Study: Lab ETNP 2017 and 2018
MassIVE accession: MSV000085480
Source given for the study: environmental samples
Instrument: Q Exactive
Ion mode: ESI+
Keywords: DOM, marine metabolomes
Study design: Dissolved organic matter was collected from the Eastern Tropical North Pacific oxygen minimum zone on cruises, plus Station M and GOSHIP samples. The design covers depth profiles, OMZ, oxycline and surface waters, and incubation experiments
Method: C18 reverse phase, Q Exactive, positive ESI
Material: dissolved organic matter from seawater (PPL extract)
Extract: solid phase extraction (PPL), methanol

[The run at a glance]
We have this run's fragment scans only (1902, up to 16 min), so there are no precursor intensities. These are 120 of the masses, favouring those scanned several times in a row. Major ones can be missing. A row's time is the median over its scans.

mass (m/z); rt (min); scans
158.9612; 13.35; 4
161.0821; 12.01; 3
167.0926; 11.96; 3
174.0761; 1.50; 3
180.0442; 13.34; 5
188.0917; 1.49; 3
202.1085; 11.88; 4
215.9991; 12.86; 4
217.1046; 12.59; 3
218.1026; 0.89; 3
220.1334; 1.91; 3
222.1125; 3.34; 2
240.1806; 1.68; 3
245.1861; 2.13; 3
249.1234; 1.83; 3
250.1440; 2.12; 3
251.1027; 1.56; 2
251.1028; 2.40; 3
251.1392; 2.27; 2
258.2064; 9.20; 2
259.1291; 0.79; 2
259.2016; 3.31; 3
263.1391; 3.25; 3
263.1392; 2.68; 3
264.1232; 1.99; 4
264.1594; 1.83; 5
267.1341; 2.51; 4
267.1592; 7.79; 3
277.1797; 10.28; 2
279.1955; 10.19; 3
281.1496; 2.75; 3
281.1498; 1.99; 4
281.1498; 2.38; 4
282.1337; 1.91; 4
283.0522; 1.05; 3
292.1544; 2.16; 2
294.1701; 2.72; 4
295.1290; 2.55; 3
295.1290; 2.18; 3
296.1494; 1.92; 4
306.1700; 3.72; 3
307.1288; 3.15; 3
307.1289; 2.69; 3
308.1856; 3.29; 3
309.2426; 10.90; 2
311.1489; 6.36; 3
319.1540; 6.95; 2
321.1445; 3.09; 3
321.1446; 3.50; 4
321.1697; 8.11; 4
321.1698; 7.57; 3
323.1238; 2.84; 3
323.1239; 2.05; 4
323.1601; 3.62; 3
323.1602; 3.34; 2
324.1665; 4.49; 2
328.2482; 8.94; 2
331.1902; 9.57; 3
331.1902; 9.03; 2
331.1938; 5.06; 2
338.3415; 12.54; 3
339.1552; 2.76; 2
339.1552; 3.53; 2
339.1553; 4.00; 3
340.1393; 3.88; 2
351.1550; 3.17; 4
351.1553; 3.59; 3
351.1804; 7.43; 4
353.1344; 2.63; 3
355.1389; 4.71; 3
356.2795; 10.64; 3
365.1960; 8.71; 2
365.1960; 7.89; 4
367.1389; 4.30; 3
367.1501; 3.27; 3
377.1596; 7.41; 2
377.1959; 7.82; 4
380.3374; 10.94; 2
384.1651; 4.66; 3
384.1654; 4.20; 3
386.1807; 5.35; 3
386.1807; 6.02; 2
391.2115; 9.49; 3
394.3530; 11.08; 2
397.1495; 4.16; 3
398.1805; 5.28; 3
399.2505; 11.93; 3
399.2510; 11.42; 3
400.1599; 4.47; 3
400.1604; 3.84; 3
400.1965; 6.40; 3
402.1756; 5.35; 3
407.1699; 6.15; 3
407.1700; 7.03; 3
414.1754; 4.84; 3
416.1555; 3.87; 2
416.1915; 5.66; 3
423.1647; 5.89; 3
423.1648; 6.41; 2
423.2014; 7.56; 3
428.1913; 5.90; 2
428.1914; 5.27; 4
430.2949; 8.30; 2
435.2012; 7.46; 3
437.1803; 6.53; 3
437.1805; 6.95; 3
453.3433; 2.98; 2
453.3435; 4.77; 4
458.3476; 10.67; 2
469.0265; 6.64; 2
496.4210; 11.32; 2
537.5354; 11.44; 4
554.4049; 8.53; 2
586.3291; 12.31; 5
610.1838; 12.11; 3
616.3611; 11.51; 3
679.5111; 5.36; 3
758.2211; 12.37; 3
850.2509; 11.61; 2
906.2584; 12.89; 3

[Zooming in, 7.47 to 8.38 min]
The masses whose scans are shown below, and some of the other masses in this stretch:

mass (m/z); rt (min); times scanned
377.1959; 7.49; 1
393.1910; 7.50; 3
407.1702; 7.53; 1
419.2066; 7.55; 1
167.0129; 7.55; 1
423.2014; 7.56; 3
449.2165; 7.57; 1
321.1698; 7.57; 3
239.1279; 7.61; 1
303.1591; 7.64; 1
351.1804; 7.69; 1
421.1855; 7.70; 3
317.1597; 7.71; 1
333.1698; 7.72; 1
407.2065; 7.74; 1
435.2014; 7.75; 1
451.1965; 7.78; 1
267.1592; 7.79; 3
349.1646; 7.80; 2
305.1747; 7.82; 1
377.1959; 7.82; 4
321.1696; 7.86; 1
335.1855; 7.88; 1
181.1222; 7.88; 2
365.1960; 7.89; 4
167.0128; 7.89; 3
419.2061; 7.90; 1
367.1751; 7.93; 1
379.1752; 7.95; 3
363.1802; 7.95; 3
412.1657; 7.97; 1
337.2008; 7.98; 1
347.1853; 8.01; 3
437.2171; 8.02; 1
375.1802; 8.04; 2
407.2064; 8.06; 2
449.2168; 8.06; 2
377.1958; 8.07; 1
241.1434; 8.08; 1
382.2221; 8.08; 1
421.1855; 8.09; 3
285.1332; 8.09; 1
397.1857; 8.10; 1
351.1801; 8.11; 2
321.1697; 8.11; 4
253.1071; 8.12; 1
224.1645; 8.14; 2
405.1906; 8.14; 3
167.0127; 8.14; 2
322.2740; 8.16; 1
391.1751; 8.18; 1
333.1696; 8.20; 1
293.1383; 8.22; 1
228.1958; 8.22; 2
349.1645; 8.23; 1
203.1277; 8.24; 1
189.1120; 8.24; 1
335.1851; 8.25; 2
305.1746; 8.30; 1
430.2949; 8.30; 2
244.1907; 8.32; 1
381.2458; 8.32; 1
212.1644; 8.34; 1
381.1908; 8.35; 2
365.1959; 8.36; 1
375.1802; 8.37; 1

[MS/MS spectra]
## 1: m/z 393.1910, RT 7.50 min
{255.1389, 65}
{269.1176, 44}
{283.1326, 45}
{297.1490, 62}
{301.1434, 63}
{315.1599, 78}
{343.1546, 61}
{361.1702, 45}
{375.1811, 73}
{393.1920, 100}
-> Ion C21H29O7+, likely [M+H]+ of C21H28O7; structure open.
Fragment ions: 255.1389: C17H19O2+; 283.1326: C18H19O3+; 297.1490: C19H21O3+; 301.1434: C18H21O4+ loss of C3H8O3; 315.1599: C19H23O4+ loss of C2H6O3; 343.1546: C20H23O5+; 375.1811: C21H27O6+ loss of H2O; 393.1920: precursor

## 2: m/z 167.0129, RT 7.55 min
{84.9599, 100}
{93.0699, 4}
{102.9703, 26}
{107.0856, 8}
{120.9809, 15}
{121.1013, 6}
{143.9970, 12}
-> Likely inorganic or metal-containing ion.

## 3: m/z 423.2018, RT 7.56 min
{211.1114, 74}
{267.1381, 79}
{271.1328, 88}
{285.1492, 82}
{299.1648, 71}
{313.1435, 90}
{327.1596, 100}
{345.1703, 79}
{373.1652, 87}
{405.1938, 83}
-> Ion C22H31O8+, likely [M+H]+ of C22H30O8; structure open.
Fragment ions: 211.1114: C15H15O+; 271.1328: C17H19O3+; 285.1492: C18H21O3+; 299.1648: C19H23O3+; 313.1435: C19H21O4+; 327.1596: C20H23O4+; 345.1703: C20H25O5+ loss of C2H6O3; 373.1652: C21H25O6+

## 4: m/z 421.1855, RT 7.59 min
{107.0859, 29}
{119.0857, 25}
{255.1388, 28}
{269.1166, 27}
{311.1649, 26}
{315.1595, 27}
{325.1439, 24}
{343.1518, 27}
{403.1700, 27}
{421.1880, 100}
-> Ion C22H29O8+, likely [M+H]+ of C22H28O8; structure open.
Fragment ions: 107.0859: C8H11+; 119.0857: C9H11+; 255.1388: C17H19O2+; 269.1166: C17H17O3+; 311.1649: C20H23O3+; 315.1595: C19H23O4+; 325.1439: C20H21O4+; 421.1880: precursor

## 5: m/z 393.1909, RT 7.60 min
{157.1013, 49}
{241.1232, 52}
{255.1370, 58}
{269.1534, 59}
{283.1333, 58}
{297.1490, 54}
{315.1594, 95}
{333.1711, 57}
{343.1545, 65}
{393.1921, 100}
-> Ion C21H29O7+, likely [M+H]+ of C21H28O7; structure open.
Fragment ions: 157.1013: C12H13+; 241.1232: C16H17O2+; 269.1534: C18H21O2+; 283.1333: C18H19O3+; 297.1490: C19H21O3+; 315.1594: C19H23O4+ loss of C2H6O3; 343.1545: C20H23O5+; 393.1921: precursor

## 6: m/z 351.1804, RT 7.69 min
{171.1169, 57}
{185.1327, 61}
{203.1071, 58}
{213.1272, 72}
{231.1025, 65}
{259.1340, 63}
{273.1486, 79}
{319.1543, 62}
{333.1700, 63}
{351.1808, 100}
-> Ion C19H27O6+, likely [M+H]+ of C19H26O6; structure open.
Fragment ions: 171.1169: C13H15+; 185.1327: C14H17+; 203.1071: C13H15O2+; 213.1272: C15H17O+; 231.1025: C14H15O3+; 273.1486: C17H21O3+ loss of C2H6O3; 319.1543: C18H23O5+ loss of CH4O; 333.1700: C19H25O5+ loss of H2O; 351.1808: precursor

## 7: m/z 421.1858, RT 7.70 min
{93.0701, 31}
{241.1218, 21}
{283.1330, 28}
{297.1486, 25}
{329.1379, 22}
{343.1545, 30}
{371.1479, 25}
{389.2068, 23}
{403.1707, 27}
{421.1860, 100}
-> Ion C22H29O8+, likely [M+H]+ of C22H28O8; structure open.
Fragment ions: 93.0701: C7H9+; 241.1218: C16H17O2+; 283.1330: C18H19O3+; 297.1486: C19H21O3+; 329.1379: C19H21O5+ loss of C3H8O3; 343.1545: C20H23O5+ loss of C2H6O3; 421.1860: precursor
Ranked candidates for C22H28O8 [M+H]+: COC(=O)C(CC=O)C1(C)CCC2C(=O)OC(c3ccoc3)CC2(C)C1C(=O)OC, p=15%; something else, p=85%

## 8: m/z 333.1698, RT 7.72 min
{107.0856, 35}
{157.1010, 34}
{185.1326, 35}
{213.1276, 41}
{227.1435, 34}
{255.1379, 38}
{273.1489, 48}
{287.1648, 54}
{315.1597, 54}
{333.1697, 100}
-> The ion is C19H25O5+. A better scan would help confirm this.
Fragment ions: 107.0856: C8H11+; 157.1010: C12H13+; 185.1326: C14H17+; 213.1276: C15H17O+; 227.1435: C16H19O+; 255.1379: C17H19O2+ loss of C2H6O3; 273.1489: C17H21O3+ loss of C2H4O2; 287.1648: C18H23O3+ loss of CH2O2; 315.1597: C19H23O4+ loss of H2O; 333.1697: precursor

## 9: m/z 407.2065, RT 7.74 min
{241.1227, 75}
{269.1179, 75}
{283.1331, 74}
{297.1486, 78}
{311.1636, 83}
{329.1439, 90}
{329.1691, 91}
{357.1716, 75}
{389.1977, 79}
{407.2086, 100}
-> The ion is C22H31O7+.
Fragment ions: 241.1227: C16H17O2+; 297.1486: C19H21O3+; 311.1636: C20H23O3+; 407.2086: precursor

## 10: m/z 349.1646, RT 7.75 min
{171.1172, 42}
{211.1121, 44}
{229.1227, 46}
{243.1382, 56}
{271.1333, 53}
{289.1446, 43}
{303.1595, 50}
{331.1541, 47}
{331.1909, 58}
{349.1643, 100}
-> The ion is C19H25O6+.
Fragment ions: 171.1172: C13H15+; 211.1121: C15H15O+; 229.1227: C15H17O2+; 243.1382: C16H19O2+; 271.1333: C17H19O3+ loss of C2H6O3; 303.1595: C18H23O4+ loss of CH2O2; 331.1541: C19H23O5+ loss of H2O; 349.1643: precursor

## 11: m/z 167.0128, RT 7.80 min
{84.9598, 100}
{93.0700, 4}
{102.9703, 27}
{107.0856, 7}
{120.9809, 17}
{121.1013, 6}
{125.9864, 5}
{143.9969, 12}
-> Likely inorganic or metal-containing ion.

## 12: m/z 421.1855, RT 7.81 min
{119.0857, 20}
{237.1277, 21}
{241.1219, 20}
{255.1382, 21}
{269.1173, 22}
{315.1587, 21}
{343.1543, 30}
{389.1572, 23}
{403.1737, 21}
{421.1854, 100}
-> Ion C22H29O8+, likely [M+H]+ of C22H28O8; structure open.
Fragment ions: 119.0857: C9H11+; 237.1277: C17H17O+; 241.1219: C16H17O2+; 255.1382: C17H19O2+; 269.1173: C17H17O3+; 315.1587: C19H23O4+; 343.1543: C20H23O5+ loss of C2H6O3; 421.1854: precursor

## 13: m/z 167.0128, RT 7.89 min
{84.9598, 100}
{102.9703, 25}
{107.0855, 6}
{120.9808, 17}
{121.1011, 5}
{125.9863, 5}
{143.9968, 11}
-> Likely inorganic or metal-containing ion.

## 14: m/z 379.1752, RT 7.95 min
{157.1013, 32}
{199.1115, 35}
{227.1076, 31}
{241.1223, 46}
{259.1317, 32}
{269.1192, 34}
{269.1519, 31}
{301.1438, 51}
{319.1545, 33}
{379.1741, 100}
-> Ion C20H27O7+, likely [M+H]+ of C20H26O7; structure open.
Fragment ions: 157.1013: C12H13+; 199.1115: C14H15O+; 227.1076: C15H15O2+; 241.1223: C16H17O2+; 301.1438: C18H21O4+ loss of C2H6O3; 319.1545: C18H23O5+ loss of C2H4O2; 379.1741: precursor

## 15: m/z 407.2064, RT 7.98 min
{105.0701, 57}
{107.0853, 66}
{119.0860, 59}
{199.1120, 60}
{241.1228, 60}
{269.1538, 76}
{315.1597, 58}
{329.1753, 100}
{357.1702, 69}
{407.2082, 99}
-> Ion C22H31O7+, likely [M+H]+ of C22H30O7; structure open.
Fragment ions: 105.0701: C8H9+; 107.0853: C8H11+; 119.0860: C9H11+; 199.1120: C14H15O+; 241.1228: C16H17O2+; 269.1538: C18H21O2+; 315.1597: C19H23O4+ loss of C3H8O3; 329.1753: C20H25O4+ loss of C2H6O3; 357.1702: C21H25O5+; 407.2082: precursor

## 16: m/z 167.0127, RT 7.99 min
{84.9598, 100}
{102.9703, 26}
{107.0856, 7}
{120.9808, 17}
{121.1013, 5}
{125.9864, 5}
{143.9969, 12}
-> Likely inorganic or metal-containing ion.

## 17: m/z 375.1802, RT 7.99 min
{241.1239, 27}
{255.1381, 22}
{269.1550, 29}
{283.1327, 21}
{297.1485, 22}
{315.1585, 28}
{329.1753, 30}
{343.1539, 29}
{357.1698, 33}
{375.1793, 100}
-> The ion is C21H27O6+.
Fragment ions: 255.1381: C17H19O2+; 283.1327: C18H19O3+ loss of C3H8O3; 297.1485: C19H21O3+ loss of C2H6O3; 315.1585: C19H23O4+ loss of C2H4O2; 329.1753: C20H25O4+ loss of CH2O2; 343.1539: C20H23O5+ loss of CH4O; 357.1698: C21H25O5+ loss of H2O; 375.1793: precursor

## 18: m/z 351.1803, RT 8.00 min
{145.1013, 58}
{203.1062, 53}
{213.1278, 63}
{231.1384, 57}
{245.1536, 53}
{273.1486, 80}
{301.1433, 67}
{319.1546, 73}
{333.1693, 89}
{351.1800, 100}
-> Ion C19H27O6+, likely [M+H]+ of C19H26O6; structure open.
Fragment ions: 145.1013: C11H13+; 203.1062: C13H15O2+; 213.1278: C15H17O+; 231.1384: C15H19O2+; 245.1536: C16H21O2+; 273.1486: C17H21O3+ loss of C2H6O3; 301.1433: C18H21O4+; 319.1546: C18H23O5+ loss of CH4O; 333.1693: C19H25O5+ loss of H2O; 351.1800: precursor

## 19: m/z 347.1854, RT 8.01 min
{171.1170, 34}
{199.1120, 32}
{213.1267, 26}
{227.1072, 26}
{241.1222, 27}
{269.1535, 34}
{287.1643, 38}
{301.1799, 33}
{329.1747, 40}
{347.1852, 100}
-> The ion is C20H27O5+.
Fragment ions: 171.1170: C13H15+; 199.1120: C14H15O+; 213.1267: C15H17O+; 227.1072: C15H15O2+; 241.1222: C16H17O2+; 269.1535: C18H21O2+ loss of C2H6O3; 287.1643: C18H23O3+ loss of C2H4O2; 301.1799: C19H25O3+ loss of CH2O2; 329.1747: C20H25O4+ loss of H2O; 347.1852: precursor

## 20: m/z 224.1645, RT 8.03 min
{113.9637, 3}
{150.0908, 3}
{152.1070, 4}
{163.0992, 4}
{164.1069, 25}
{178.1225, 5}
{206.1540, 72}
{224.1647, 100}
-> Ion C13H22NO2+, likely [M+H]+ of C13H21NO2; structure open.
Fragment ions: 150.0908: C9H12NO+ loss of C4H10O; 152.1070: C9H14NO+ loss of C4H8O; 164.1069: C10H14NO+ loss of C3H8O; 178.1225: C11H16NO+ loss of C2H6O; 206.1540: C13H20NO+ loss of H2O; 224.1647: precursor

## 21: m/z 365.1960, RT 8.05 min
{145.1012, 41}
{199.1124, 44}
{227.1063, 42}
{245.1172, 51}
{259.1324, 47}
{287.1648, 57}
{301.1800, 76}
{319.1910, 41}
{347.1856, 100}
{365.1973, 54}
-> The ion is C20H29O6+.
Fragment ions: 145.1012: C11H13+; 199.1124: C14H15O+; 245.1172: C15H17O3+; 259.1324: C16H19O3+; 287.1648: C18H23O3+ loss of C2H6O3; 301.1800: C19H25O3+ loss of CH2O2 + H2O; 319.1910: C19H27O4+ loss of CH2O2; 347.1856: C20H27O5+ loss of H2O; 365.1973: precursor

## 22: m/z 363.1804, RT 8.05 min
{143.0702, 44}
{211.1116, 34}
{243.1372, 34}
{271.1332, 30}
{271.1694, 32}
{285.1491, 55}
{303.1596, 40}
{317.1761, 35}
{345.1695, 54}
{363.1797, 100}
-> Ion C20H27O6+, likely [M+H]+ of C20H26O6; structure open.
Fragment ions: 143.0702: C7H11O3+; 211.1116: C15H15O+; 243.1372: C16H19O2+; 271.1332: C17H19O3+ loss of C3H8O3; 271.1694: C18H23O2+ loss of C2H4O4; 285.1491: C18H21O3+ loss of C2H6O3; 303.1596: C18H23O4+ loss of C2H4O2; 345.1695: C20H25O5+ loss of H2O; 363.1797: precursor

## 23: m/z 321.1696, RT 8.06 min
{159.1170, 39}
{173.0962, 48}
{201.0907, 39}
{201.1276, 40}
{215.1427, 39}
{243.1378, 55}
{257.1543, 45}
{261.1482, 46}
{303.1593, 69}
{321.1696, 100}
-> Ion C18H25O5+, likely [M+H]+ of C18H24O5; structure open.
Fragment ions: 159.1170: C12H15+; 173.0962: C12H13O+; 201.0907: C13H13O2+; 201.1276: C14H17O+; 215.1427: C15H19O+; 243.1378: C16H19O2+ loss of C2H6O3; 257.1543: C17H21O2+ loss of CH2O2 + H2O; 261.1482: C16H21O3+ loss of C2H4O2; 303.1593: C18H23O4+ loss of H2O; 321.1696: precursor

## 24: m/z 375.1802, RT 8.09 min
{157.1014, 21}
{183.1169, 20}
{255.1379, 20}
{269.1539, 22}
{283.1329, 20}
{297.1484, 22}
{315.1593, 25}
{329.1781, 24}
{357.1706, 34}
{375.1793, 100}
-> The ion is C21H27O6+.
Fragment ions: 157.1014: C12H13+; 183.1169: C14H15+; 255.1379: C17H19O2+; 269.1539: C18H21O2+; 283.1329: C18H19O3+ loss of C3H8O3; 297.1484: C19H21O3+ loss of C2H6O3; 315.1593: C19H23O4+ loss of C2H4O2; 357.1706: C21H25O5+ loss of H2O; 375.1793: precursor

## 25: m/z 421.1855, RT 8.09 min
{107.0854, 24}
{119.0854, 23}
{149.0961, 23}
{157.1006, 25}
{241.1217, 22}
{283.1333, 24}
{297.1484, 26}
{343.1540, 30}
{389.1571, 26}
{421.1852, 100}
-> Ion C22H29O8+, likely [M+H]+ of C22H28O8; structure open.
Fragment ions: 107.0854: C8H11+; 119.0854: C9H11+; 149.0961: C10H13O+; 157.1006: C12H13+; 241.1217: C16H17O2+; 283.1333: C18H19O3+; 297.1484: C19H21O3+; 343.1540: C20H23O5+ loss of C2H6O3; 421.1852: precursor

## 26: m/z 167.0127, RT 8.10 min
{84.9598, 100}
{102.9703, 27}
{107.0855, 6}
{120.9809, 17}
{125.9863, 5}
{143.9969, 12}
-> Likely inorganic or metal-containing ion.

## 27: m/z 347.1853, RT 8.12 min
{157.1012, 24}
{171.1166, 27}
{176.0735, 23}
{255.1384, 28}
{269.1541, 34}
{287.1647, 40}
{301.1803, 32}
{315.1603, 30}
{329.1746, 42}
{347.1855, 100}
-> The ion is C20H27O5+.
Fragment ions: 157.1012: C12H13+; 171.1166: C13H15+; 255.1384: C17H19O2+ loss of C3H8O3; 269.1541: C18H21O2+ loss of C2H6O3; 287.1647: C18H23O3+ loss of C2H4O2; 301.1803: C19H25O3+ loss of CH2O2; 329.1746: C20H25O4+ loss of H2O; 347.1855: precursor

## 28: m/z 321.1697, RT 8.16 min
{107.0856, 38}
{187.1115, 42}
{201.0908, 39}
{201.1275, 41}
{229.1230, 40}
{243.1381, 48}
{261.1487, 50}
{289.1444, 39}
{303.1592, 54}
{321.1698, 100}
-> Ion C18H25O5+, likely [M+H]+ of C18H24O5; structure open.
Fragment ions: 107.0856: C8H11+; 187.1115: C13H15O+; 201.0908: C13H13O2+; 201.1275: C14H17O+; 229.1230: C15H17O2+ loss of C3H8O3; 243.1381: C16H19O2+ loss of C2H6O3; 261.1487: C16H21O3+ loss of C2H4O2; 289.1444: C17H21O4+ loss of CH4O; 303.1592: C18H23O4+ loss of H2O; 321.1698: precursor

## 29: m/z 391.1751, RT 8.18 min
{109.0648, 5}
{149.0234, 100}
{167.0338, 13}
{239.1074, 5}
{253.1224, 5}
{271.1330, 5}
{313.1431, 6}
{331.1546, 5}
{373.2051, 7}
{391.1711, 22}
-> Ion C21H27O7+, likely [M+H]+ of C21H26O7; structure open.
Fragment ions: 109.0648: C7H9O+; 149.0234: C8H5O3+; 167.0338: C8H7O4+; 239.1074: C16H15O2+; 253.1224: C17H17O2+; 271.1330: C17H19O3+; 313.1431: C19H21O4+ loss of C2H6O3; 331.1546: C19H23O5+ loss of C2H4O2; 391.1711: precursor

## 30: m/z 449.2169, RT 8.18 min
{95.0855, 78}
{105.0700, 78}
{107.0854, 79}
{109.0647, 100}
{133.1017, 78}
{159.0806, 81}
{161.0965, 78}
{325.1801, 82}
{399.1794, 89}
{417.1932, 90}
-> Ion C24H33O8+, likely [M+H]+ of C24H32O8; structure open.
Fragment ions: 95.0855: C7H11+; 105.0700: C8H9+; 107.0854: C8H11+; 109.0647: C7H9O+; 133.1017: C10H13+; 159.0806: C11H11O+; 161.0965: C11H13O+; 325.1801: C21H25O3+; 399.1794: C23H27O6+

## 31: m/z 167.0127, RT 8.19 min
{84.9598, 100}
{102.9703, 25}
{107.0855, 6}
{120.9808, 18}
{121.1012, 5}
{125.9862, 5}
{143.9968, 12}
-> Likely inorganic or metal-containing ion.

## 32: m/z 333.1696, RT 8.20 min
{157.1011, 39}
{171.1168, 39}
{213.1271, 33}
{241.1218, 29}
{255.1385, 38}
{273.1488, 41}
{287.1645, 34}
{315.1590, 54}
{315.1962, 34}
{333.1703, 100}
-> The ion is C19H25O5+.
Fragment ions: 157.1011: C12H13+; 171.1168: C13H15+; 213.1271: C15H17O+; 241.1218: C16H17O2+ loss of C3H8O3; 255.1385: C17H19O2+ loss of C2H6O3; 273.1488: C17H21O3+ loss of C2H4O2; 287.1645: C18H23O3+ loss of CH2O2; 315.1590: C19H23O4+ loss of H2O; 333.1703: precursor

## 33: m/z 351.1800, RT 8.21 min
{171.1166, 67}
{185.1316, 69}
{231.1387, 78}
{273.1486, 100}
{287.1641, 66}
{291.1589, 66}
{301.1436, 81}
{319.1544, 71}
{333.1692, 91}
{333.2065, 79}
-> Ion C19H27O6+, likely [M+H]+ of C19H26O6; structure open.
Fragment ions: 171.1166: C13H15+; 185.1316: C14H17+; 231.1387: C15H19O2+; 273.1486: C17H21O3+ loss of C2H6O3; 287.1641: C18H23O3+ loss of CH2O2 + H2O; 291.1589: C17H23O4+ loss of C2H4O2; 301.1436: C18H21O4+; 319.1544: C18H23O5+ loss of CH4O; 333.1692: C19H25O5+ loss of H2O

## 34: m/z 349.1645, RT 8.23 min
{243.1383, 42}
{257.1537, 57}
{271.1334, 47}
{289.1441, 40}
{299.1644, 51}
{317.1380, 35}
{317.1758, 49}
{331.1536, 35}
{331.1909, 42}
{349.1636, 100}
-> The ion is C19H25O6+.
Fragment ions: 243.1383: C16H19O2+; 257.1537: C17H21O2+ loss of C2H4O4; 271.1334: C17H19O3+ loss of C2H6O3; 289.1441: C17H21O4+ loss of C2H4O2; 317.1380: C18H21O5+ loss of CH4O; 331.1536: C19H23O5+ loss of H2O; 349.1636: precursor

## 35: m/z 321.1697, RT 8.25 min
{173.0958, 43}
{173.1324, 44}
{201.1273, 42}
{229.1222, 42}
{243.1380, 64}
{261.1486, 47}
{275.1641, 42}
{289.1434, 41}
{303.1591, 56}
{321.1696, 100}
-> Ion C18H25O5+, likely [M+H]+ of C18H24O5; structure open.
Fragment ions: 173.0958: C12H13O+; 173.1324: C13H17+; 201.1273: C14H17O+; 229.1222: C15H17O2+ loss of C3H8O3; 243.1380: C16H19O2+ loss of C2H6O3; 261.1486: C16H21O3+ loss of C2H4O2; 275.1641: C17H23O3+ loss of CH2O2; 289.1434: C17H21O4+ loss of CH4O; 303.1591: C18H23O4+ loss of H2O; 321.1696: precursor

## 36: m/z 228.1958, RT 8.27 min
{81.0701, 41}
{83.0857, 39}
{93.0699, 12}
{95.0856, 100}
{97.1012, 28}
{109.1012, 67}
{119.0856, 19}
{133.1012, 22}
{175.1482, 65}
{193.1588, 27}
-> The ion is C13H26NO2+.
Fragment ions: 81.0701: C6H9+; 83.0857: C6H11+; 93.0699: C7H9+; 95.0856: C7H11+; 97.1012: C7H13+; 109.1012: C8H13+; 119.0856: C9H11+; 133.1012: C10H13+; 175.1482: C13H19+ loss of 2 H2O + NH3; 193.1588: C13H21O+ loss of H2O + NH3

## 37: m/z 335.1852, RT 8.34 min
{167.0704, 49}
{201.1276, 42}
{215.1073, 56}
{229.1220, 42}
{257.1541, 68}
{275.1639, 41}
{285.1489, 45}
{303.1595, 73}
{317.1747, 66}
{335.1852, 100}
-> The ion is C19H27O5+.
Fragment ions: 167.0704: C9H11O3+; 201.1276: C14H17O+; 215.1073: C14H15O2+; 229.1220: C15H17O2+; 257.1541: C17H21O2+ loss of C2H6O3; 275.1639: C17H23O3+ loss of C2H4O2; 285.1489: C18H21O3+; 303.1595: C18H23O4+ loss of CH4O; 317.1747: C19H25O4+ loss of H2O; 335.1852: precursor

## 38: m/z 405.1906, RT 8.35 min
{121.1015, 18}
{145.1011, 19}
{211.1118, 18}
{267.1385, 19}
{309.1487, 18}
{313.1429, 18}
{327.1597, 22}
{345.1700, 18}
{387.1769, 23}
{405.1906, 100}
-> Ion C22H29O7+, likely [M+H]+ of C22H28O7; structure open.
Fragment ions: 121.1015: C9H13+; 145.1011: C11H13+; 211.1118: C15H15O+; 267.1385: C18H19O2+; 309.1487: C20H21O3+; 313.1429: C19H21O4+ loss of C3H8O3; 327.1597: C20H23O4+ loss of C2H6O3; 345.1700: C20H25O5+ loss of C2H4O2; 405.1906: precursor

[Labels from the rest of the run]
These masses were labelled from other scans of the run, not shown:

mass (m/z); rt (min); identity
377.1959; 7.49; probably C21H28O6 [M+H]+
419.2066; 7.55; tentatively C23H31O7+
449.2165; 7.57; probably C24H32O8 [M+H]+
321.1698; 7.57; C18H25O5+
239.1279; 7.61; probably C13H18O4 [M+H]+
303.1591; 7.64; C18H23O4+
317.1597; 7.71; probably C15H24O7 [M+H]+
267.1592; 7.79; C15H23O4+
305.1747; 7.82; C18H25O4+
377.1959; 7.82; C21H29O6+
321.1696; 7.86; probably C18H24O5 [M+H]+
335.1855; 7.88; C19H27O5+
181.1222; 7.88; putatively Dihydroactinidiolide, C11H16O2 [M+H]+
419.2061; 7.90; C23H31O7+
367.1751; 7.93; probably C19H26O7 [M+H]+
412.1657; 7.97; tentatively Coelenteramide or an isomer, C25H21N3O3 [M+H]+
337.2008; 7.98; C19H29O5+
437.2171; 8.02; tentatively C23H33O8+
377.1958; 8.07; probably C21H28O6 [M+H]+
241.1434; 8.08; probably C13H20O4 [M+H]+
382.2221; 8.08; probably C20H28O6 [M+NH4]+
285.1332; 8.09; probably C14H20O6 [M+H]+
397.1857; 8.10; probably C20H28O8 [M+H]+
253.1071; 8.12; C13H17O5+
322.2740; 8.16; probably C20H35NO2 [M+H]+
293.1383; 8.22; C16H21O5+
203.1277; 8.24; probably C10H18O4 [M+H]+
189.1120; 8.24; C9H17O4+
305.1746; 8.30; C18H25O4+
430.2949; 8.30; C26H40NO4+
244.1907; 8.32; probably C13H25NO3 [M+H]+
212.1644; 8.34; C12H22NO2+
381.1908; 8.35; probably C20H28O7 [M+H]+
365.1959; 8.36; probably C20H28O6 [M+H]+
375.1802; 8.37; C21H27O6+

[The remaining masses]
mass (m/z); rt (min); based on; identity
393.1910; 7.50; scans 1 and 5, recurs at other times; probably C21H28O7 [M+H]+ (perhaps background, or a peak's tail)
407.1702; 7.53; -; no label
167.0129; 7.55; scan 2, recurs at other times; probably an inorganic or metal-containing ion (perhaps background, or a peak's tail)
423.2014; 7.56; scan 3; probably C22H30O8 [M+H]+
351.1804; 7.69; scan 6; probably C19H26O6 [M+H]+
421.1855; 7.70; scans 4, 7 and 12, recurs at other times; probably C22H28O8 [M+H]+ (perhaps background, or a peak's tail)
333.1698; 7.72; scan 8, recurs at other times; probably C19H25O5+ (perhaps background, or a peak's tail)
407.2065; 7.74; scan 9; C22H31O7+
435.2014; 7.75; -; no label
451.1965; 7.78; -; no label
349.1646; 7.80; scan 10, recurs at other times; C19H25O6+ (perhaps background, or a peak's tail)
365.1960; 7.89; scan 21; C20H29O6+
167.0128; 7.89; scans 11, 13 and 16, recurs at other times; probably an inorganic or metal-containing ion (perhaps background, or a peak's tail)
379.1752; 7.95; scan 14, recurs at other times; probably C20H26O7 [M+H]+ (perhaps background, or a peak's tail)
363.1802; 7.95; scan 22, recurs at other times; probably C20H26O6 [M+H]+ (perhaps background, or a peak's tail)
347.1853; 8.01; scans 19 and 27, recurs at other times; C20H27O5+ (perhaps background, or a peak's tail)
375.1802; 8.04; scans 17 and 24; C21H27O6+
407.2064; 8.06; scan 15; probably C22H30O7 [M+H]+
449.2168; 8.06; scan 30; probably C24H32O8 [M+H]+
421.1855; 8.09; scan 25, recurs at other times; probably C22H28O8 [M+H]+ (perhaps background, or a peak's tail)
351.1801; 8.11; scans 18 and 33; probably C19H26O6 [M+H]+
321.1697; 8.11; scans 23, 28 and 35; probably C18H24O5 [M+H]+
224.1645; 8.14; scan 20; probably C13H21NO2 [M+H]+
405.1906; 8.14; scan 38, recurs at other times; probably C22H28O7 [M+H]+ (perhaps background, or a peak's tail)
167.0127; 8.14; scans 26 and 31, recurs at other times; probably an inorganic or metal-containing ion (perhaps background, or a peak's tail)
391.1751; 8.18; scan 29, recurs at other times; probably C21H26O7 [M+H]+ (perhaps background, or a peak's tail)
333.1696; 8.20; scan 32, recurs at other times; C19H25O5+ (perhaps background, or a peak's tail)
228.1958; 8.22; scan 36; C13H26NO2+
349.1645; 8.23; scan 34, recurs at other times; C19H25O6+ (perhaps background, or a peak's tail)
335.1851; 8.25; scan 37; C19H27O5+
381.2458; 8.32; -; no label